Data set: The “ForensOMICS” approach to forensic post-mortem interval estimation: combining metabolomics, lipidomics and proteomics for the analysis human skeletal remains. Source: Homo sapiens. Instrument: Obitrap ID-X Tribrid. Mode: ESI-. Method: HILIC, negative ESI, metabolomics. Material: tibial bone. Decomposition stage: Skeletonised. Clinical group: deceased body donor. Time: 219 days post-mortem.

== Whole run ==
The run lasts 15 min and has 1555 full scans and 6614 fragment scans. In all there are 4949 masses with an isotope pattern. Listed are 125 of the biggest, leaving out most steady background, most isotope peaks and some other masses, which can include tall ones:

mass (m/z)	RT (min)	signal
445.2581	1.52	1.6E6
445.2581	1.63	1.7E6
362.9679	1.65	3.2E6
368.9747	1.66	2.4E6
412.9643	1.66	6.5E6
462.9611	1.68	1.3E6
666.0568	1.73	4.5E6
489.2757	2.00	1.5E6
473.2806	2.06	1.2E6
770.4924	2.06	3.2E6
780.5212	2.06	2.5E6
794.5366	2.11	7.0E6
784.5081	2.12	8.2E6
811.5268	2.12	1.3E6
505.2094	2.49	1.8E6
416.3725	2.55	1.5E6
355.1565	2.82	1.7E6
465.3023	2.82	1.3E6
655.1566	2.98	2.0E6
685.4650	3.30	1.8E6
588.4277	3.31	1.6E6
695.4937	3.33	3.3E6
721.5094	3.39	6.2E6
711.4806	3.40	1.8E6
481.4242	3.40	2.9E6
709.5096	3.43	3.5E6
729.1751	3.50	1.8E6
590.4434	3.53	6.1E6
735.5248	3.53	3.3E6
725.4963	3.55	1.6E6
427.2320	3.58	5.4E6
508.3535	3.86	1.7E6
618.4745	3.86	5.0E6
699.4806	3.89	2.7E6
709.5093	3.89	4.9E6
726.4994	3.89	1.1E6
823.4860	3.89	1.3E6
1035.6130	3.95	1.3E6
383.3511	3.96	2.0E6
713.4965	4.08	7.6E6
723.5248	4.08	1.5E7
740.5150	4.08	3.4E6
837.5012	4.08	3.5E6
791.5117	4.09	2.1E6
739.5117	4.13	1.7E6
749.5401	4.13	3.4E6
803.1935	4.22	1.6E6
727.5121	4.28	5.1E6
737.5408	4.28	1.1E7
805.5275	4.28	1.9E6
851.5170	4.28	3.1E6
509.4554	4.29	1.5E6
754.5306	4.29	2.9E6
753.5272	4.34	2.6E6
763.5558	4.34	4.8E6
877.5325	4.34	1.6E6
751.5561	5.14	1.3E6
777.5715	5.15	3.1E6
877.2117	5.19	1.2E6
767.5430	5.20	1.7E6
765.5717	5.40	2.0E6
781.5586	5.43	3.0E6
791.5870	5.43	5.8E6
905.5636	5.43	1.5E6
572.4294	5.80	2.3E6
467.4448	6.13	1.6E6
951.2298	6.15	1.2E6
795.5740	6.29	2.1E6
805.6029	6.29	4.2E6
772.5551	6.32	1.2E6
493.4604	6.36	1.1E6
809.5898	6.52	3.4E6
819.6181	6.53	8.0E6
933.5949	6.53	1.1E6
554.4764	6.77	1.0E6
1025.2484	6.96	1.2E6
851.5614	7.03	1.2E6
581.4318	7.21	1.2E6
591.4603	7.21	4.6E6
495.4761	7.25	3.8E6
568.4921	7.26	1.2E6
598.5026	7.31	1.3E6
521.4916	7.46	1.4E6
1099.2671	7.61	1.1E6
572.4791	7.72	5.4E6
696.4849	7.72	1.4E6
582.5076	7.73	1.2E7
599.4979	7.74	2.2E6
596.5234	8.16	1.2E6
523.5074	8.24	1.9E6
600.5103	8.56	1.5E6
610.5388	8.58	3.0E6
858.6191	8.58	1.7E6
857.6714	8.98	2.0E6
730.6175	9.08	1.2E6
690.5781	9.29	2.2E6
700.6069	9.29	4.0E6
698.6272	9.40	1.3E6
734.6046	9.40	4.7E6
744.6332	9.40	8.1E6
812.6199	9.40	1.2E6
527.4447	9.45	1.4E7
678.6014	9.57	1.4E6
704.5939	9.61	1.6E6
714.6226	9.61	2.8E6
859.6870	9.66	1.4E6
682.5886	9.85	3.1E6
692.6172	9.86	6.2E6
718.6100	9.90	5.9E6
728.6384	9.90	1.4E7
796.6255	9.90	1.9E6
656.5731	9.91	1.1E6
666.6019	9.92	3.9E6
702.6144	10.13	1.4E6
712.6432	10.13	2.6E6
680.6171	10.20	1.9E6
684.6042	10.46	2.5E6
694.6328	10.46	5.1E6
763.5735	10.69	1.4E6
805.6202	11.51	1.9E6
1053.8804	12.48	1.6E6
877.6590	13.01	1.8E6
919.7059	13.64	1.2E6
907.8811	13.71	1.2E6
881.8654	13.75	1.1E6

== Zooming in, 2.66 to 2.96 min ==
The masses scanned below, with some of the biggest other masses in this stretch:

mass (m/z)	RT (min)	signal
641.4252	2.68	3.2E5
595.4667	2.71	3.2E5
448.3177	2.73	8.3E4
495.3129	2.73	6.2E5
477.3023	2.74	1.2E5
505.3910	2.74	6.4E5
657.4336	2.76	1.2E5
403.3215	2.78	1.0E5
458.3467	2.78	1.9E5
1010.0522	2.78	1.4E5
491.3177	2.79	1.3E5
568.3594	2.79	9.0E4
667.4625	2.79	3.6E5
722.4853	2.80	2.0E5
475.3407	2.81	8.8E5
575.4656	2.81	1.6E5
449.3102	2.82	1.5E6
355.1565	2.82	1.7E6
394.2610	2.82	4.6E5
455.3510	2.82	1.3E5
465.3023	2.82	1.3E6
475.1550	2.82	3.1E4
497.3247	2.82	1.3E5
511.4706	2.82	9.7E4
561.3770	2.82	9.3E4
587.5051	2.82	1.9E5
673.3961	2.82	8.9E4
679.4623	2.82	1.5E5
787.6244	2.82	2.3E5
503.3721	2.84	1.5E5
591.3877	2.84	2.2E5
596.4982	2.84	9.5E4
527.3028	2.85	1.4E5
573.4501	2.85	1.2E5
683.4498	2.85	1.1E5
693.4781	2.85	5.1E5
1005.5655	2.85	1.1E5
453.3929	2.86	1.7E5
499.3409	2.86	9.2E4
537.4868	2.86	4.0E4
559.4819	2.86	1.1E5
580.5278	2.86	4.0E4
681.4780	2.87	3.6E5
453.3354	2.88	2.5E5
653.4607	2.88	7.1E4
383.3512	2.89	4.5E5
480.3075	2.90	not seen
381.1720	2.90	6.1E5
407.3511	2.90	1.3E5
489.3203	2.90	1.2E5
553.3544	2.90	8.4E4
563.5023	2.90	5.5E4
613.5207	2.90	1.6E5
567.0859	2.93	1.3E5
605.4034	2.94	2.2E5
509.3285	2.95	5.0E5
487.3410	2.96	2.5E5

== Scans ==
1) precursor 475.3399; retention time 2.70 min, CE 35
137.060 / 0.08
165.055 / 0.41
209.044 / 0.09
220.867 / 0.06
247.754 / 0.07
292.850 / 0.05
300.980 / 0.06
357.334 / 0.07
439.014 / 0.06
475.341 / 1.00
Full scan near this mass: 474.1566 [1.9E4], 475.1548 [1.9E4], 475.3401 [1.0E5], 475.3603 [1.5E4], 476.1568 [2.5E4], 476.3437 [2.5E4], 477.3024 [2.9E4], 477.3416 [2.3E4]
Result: The ion is C29H47O5-. Estimated probability 0.99.
Peak assignments:
  137.060 C8H9O2-
  165.055 C9H9O3-
  209.044 C10H9O5-
  475.341 C29H47O5- (precursor)

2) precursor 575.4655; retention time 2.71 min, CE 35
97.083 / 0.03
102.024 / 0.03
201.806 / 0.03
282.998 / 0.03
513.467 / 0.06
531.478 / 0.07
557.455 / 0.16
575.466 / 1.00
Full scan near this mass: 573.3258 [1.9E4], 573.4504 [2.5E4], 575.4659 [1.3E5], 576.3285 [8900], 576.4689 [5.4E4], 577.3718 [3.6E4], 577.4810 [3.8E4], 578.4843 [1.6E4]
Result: C36H63O5-; most likely C36H64O5 as [M-H]-. No structure assigned. Estimated probability 0.95.
Peak assignments:
  513.467 C35H61O2- (CH2O3 lost)
  531.478 C35H63O3- (CO2 lost)
  557.455 C36H61O4- (H2O lost)
  575.466 C36H63O5- (precursor)

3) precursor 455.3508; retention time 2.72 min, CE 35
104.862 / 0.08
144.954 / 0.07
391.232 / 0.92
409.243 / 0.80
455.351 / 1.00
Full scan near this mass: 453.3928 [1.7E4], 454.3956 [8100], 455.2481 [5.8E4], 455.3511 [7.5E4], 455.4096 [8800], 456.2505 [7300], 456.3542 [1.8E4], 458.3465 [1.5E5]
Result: The ion is C30H47O3-. A better scan would help confirm this. Much of the strong signal is not assigned to this ion.

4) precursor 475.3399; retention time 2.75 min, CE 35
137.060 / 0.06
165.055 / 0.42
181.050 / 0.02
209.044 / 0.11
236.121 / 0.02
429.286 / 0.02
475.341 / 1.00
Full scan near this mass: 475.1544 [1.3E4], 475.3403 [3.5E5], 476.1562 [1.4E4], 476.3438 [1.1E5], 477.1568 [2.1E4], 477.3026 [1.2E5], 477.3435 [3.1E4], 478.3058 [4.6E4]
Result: The ion is C29H47O5-. Estimated probability 0.99.
Peak assignments:
  137.060 C8H9O2-
  165.055 C9H9O3-
  181.050 C9H9O4-
  209.044 C10H9O5-
  475.341 C29H47O5- (precursor)

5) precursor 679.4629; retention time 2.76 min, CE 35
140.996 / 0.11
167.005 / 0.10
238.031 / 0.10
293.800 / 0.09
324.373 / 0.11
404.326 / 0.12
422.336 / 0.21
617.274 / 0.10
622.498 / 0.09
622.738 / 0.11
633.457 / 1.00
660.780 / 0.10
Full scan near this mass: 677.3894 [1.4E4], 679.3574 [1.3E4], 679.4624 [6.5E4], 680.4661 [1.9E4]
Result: Ion formula probably C36H63N4O8-. Estimated probability 0.62.
Peak assignments:
  238.031 C5H8N3O8-
  404.326 C24H42N3O2-
  422.336 C24H44N3O3-
  633.457 C35H61N4O6- (CH2O2 lost)

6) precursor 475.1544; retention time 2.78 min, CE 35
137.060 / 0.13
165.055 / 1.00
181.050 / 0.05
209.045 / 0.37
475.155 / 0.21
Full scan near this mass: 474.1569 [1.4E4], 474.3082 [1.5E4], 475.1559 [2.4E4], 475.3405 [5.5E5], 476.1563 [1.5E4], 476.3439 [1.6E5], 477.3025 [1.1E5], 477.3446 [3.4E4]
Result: Formula candidates: C31H23O5- 0.24. The spectrum may be mixed.

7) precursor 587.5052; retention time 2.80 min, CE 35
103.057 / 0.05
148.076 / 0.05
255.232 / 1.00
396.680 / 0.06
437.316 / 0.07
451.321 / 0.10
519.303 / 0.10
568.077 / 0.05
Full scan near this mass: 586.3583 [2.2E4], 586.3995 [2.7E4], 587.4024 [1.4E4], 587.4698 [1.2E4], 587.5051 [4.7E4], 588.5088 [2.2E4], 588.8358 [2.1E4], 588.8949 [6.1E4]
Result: Ion formula probably C38H67O4-. A better scan would help confirm this. Estimated probability 0.73.
Peak assignments:
  255.232 C16H31O2-

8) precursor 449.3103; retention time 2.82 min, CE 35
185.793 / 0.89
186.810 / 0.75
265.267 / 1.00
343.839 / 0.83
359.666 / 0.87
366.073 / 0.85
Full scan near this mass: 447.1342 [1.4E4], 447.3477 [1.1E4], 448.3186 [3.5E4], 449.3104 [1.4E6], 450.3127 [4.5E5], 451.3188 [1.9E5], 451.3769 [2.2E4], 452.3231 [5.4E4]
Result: Ion formula probably C27H45O3S-. Another ion of the same compound would help confirm this. Much of the strong signal is not assigned to this ion.

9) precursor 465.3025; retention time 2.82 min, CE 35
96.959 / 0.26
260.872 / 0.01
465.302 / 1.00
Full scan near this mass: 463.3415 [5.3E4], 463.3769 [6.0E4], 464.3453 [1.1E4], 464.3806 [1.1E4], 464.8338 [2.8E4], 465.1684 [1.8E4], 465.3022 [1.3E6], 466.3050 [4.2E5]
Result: C27H45O4S-; most likely C27H46O4S as [M-H]-. No structure assigned. Estimated probability 0.77. Likely class: Steroids and steroid derivatives.
Peak assignments:
  96.959 HO4S-
  465.302 C27H45O4S- (precursor)
Ranked candidates for C27H46O4S [M-H]-:
  cholesterol sulfate, CC(C)CCCC(C)C1CCC2C3CC=C4CC(OS(=O)(=O)O)CCC4(C)C3CCC12C, p=0.32
  CC(C)CCCC(C)C1CCC2C3CC=C4CCCC(OS(=O)(=O)O)C4(C)C3CCC12C, p=0.09
  CC(CCC(C)(C)C)C1CCC2C3CC=C4CC(OS(=O)(=O)O)CCC4(C)C3CCC12C, p=0.09
  CC(C)CCCC(C)C1CC2C3CC=C4CC(OS(=O)(=O)O)CCC4(C)C3CCC2(C)C1, p=0.08
  CCCCCCCCC1CCC2C3CC=C4CC(OS(=O)(=O)O)CCC4(C)C3CCC12C, p=0.04
  something else, p=0.38

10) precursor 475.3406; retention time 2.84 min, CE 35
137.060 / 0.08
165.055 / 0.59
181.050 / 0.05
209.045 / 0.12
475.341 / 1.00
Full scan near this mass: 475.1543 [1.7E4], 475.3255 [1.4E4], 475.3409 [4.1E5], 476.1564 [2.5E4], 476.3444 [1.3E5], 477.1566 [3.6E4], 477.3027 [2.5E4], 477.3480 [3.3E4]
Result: The ion is C29H47O5-. Estimated probability 0.99.
Peak assignments:
  137.060 C8H9O2-
  165.055 C9H9O3-
  181.050 C9H9O4-
  209.045 C10H9O5-
  475.341 C29H47O5- (precursor)

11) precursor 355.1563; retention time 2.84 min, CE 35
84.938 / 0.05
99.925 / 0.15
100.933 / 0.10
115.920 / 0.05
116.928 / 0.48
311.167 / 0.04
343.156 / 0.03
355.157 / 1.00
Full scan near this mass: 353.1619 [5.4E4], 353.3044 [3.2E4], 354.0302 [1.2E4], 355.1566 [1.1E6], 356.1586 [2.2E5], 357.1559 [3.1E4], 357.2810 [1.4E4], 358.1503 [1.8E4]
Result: Reads as iron adduct ion (FeC17H31O4-). Estimated probability 0.54.

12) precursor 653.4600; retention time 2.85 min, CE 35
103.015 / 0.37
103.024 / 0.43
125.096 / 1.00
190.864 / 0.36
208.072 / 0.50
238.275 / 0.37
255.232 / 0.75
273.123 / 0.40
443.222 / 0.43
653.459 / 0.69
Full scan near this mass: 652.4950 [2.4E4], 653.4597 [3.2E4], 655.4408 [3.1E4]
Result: The ion is C37H65O9-. A better scan would help confirm this.

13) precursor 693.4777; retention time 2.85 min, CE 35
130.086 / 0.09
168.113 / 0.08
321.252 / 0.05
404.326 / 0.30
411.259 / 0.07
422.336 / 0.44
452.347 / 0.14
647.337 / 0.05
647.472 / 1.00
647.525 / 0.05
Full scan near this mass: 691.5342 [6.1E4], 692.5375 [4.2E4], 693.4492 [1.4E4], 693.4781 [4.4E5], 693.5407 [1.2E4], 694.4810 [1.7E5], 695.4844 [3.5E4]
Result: Mass differences fit CH2O2 to 647.472. Formula candidates: C37H65N4O8- 0.10.

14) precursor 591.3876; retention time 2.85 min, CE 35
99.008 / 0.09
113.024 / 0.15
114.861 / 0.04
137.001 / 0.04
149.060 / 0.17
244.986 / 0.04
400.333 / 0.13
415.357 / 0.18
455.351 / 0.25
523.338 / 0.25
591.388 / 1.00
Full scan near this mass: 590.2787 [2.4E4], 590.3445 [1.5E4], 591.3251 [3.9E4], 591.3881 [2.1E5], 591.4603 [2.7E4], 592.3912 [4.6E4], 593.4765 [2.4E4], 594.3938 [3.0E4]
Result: C34H55O8-; most likely C34H56O8 as [M-H]-. No structure assigned. Estimated probability 0.78.
Peak assignments:
  99.008 C4H3O3-
  113.024 C5H5O3-
  149.060 C9H9O2-
  415.357 C28H47O2-
  455.351 C30H47O3-
  523.338 C33H47O5-
  591.388 C34H55O8- (precursor)

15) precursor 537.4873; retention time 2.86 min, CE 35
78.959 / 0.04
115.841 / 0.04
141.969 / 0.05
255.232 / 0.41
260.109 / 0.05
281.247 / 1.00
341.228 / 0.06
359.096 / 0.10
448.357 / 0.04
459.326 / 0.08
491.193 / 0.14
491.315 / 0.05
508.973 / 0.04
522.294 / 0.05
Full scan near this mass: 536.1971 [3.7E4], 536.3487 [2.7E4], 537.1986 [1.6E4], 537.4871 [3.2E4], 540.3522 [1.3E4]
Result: The ion is C34H65O4-. A better scan would help confirm this. Estimated probability 0.97.
Peak assignments:
  255.232 C16H31O2-
  281.247 C18H33O2-

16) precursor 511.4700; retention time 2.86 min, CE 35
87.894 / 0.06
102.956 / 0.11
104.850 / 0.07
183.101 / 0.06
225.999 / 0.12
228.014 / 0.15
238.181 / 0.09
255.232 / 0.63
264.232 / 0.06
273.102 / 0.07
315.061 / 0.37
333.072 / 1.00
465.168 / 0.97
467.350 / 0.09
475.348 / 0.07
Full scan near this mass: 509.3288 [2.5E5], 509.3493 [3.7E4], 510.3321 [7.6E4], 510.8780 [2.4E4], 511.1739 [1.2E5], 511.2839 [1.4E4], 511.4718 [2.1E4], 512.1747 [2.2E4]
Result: The ion is C32H63O4-. Much of the strong signal is not assigned to this ion. The spectrum may be mixed.

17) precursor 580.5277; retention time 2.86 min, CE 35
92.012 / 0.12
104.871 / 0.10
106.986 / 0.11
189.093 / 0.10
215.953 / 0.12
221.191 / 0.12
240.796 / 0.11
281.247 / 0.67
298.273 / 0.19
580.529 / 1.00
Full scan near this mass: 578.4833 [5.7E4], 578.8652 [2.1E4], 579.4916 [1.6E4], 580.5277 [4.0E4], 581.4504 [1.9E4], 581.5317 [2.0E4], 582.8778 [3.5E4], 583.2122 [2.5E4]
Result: Ion formula probably C36H70NO4-. A better scan would help confirm this. Estimated probability 0.87.
Peak assignments:
  221.191 C15H25O-
  281.247 C18H33O2-
  298.273 C18H36NO2-
  580.529 C36H70NO4- (precursor)

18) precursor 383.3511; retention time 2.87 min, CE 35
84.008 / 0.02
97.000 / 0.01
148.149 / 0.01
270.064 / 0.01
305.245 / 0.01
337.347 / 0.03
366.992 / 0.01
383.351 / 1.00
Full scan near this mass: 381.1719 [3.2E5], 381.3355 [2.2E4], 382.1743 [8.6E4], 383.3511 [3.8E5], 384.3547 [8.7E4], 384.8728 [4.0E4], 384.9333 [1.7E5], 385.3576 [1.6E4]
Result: Ion formula probably C24H47O3-.

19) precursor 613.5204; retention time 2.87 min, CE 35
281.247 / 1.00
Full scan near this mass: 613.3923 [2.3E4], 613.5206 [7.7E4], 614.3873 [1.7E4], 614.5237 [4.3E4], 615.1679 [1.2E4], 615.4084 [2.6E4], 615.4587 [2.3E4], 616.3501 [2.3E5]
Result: Ion formula probably C40H69O4-. Estimated probability 0.73.
Peak assignments:
  281.247 C18H33O2-

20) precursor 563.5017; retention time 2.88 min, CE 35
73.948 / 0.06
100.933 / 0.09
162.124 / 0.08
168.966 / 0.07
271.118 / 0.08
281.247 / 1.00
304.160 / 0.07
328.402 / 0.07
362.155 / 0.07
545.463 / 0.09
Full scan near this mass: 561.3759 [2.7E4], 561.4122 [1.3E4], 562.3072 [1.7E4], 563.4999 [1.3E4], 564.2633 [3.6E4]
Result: The ion is C36H67O4-. A better scan would help confirm this. Estimated probability 0.93.
Peak assignments:
  281.247 C18H33O2-

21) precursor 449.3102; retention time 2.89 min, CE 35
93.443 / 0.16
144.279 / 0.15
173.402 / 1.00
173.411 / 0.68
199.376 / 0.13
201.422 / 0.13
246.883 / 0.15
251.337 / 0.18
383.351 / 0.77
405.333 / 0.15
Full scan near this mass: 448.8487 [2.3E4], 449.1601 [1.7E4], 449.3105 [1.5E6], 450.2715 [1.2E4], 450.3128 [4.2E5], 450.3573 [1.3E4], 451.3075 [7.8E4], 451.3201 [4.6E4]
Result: Ion formula probably C27H45O3S-. Another ion of the same compound would help confirm this. Much of the strong signal is not assigned to this ion.

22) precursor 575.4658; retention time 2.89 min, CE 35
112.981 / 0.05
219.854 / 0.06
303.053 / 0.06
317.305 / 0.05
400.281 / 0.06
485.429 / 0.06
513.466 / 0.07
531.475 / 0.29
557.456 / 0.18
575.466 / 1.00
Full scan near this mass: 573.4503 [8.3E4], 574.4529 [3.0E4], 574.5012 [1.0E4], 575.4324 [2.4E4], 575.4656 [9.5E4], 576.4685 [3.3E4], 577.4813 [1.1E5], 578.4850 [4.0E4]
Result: C36H63O5-; most likely C36H64O5 as [M-H]-. No structure assigned. Estimated probability 0.93.
Peak assignments:
  317.305 C19H41O3-
  513.466 C35H61O2- (CH2O3 lost)
  531.475 C35H63O3- (CO2 lost)
  557.456 C36H61O4- (H2O lost)
  575.466 C36H63O5- (precursor)

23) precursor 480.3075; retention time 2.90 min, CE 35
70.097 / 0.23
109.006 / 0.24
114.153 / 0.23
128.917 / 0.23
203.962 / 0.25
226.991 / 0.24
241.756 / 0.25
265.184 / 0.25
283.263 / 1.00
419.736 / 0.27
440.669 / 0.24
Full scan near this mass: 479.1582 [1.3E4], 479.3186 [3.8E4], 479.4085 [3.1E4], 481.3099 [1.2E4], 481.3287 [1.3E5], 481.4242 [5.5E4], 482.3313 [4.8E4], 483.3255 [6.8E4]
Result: A weak lead: LPE 18:0, C23H48NO7P, [M-H]-.

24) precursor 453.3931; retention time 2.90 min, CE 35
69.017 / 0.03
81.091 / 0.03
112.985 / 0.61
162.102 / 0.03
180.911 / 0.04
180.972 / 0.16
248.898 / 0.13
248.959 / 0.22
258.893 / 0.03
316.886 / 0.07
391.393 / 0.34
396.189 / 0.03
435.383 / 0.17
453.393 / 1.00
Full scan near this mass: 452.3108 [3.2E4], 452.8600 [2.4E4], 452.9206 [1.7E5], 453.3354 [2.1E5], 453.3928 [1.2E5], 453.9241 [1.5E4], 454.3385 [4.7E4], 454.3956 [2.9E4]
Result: C28H53O4-; most likely C28H54O4 as [M-H]-. No structure assigned. The spectrum may be mixed.

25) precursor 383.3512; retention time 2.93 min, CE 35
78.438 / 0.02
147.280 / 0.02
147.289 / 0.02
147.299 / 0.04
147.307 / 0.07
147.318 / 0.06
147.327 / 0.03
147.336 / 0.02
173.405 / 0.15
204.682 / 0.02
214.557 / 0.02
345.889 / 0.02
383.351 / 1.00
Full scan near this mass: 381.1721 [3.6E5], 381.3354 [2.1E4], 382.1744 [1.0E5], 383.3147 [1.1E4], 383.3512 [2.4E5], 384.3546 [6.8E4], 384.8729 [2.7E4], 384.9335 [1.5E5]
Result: The ion is C24H47O3-. A better scan would help confirm this.

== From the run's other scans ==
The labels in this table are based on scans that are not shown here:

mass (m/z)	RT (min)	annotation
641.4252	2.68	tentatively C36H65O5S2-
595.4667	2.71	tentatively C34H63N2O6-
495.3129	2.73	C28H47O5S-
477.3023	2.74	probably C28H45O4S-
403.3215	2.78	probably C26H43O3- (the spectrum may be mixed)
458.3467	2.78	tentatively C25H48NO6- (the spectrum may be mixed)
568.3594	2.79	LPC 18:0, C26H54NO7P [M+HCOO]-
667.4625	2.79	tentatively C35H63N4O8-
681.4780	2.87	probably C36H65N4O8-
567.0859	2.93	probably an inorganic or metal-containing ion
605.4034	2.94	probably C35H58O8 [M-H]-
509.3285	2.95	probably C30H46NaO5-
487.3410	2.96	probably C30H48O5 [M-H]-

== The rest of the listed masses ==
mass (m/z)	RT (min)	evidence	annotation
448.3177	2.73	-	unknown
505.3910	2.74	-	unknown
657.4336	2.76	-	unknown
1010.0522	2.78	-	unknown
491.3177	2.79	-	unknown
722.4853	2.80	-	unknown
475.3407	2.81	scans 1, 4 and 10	C29H47O5-
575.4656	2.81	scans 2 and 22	probably C36H64O5 [M-H]-
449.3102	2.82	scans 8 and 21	tentatively C27H45O3S- (the spectrum may be mixed)
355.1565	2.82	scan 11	probably an iron adduct ion
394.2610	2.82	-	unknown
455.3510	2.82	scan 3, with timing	C30H47O3-, probably an in-source fragment of the molecule that gives 591.3877 (C34H56O8)
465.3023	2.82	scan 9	probably C27H46O4S [M-H]-
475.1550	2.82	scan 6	unknown
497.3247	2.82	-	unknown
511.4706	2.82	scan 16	probably C32H63O4- (the spectrum may be mixed)
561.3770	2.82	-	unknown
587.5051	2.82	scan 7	tentatively C38H67O4-
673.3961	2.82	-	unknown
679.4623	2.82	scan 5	tentatively C36H63N4O8-
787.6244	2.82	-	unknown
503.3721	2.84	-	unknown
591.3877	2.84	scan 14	probably C34H56O8 [M-H]-
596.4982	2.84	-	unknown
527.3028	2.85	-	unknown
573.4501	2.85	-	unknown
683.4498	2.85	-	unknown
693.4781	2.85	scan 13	unknown
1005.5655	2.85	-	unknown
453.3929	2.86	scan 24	probably C28H54O4 [M-H]- (the spectrum may be mixed)
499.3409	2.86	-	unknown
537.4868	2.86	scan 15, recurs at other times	probably C34H65O4- (perhaps background, or a peak's tail)
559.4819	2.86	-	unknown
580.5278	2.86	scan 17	tentatively C36H70NO4-
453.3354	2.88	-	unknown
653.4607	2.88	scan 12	probably C37H65O9-
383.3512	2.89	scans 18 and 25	tentatively C24H47O3-
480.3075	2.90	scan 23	tentatively LPE 18:0, C23H48NO7P [M-H]- (not in the survey scan, so doubtful)
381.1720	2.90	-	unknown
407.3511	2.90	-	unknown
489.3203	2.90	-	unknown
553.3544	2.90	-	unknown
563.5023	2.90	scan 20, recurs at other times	probably C36H67O4- (perhaps background, or a peak's tail)
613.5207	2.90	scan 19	tentatively C40H69O4-

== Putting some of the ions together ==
- At 2.84 min, 2 masses probably come from one molecule, C34H56O8: 591.3877 [M-H]- and 455.3510 fragment.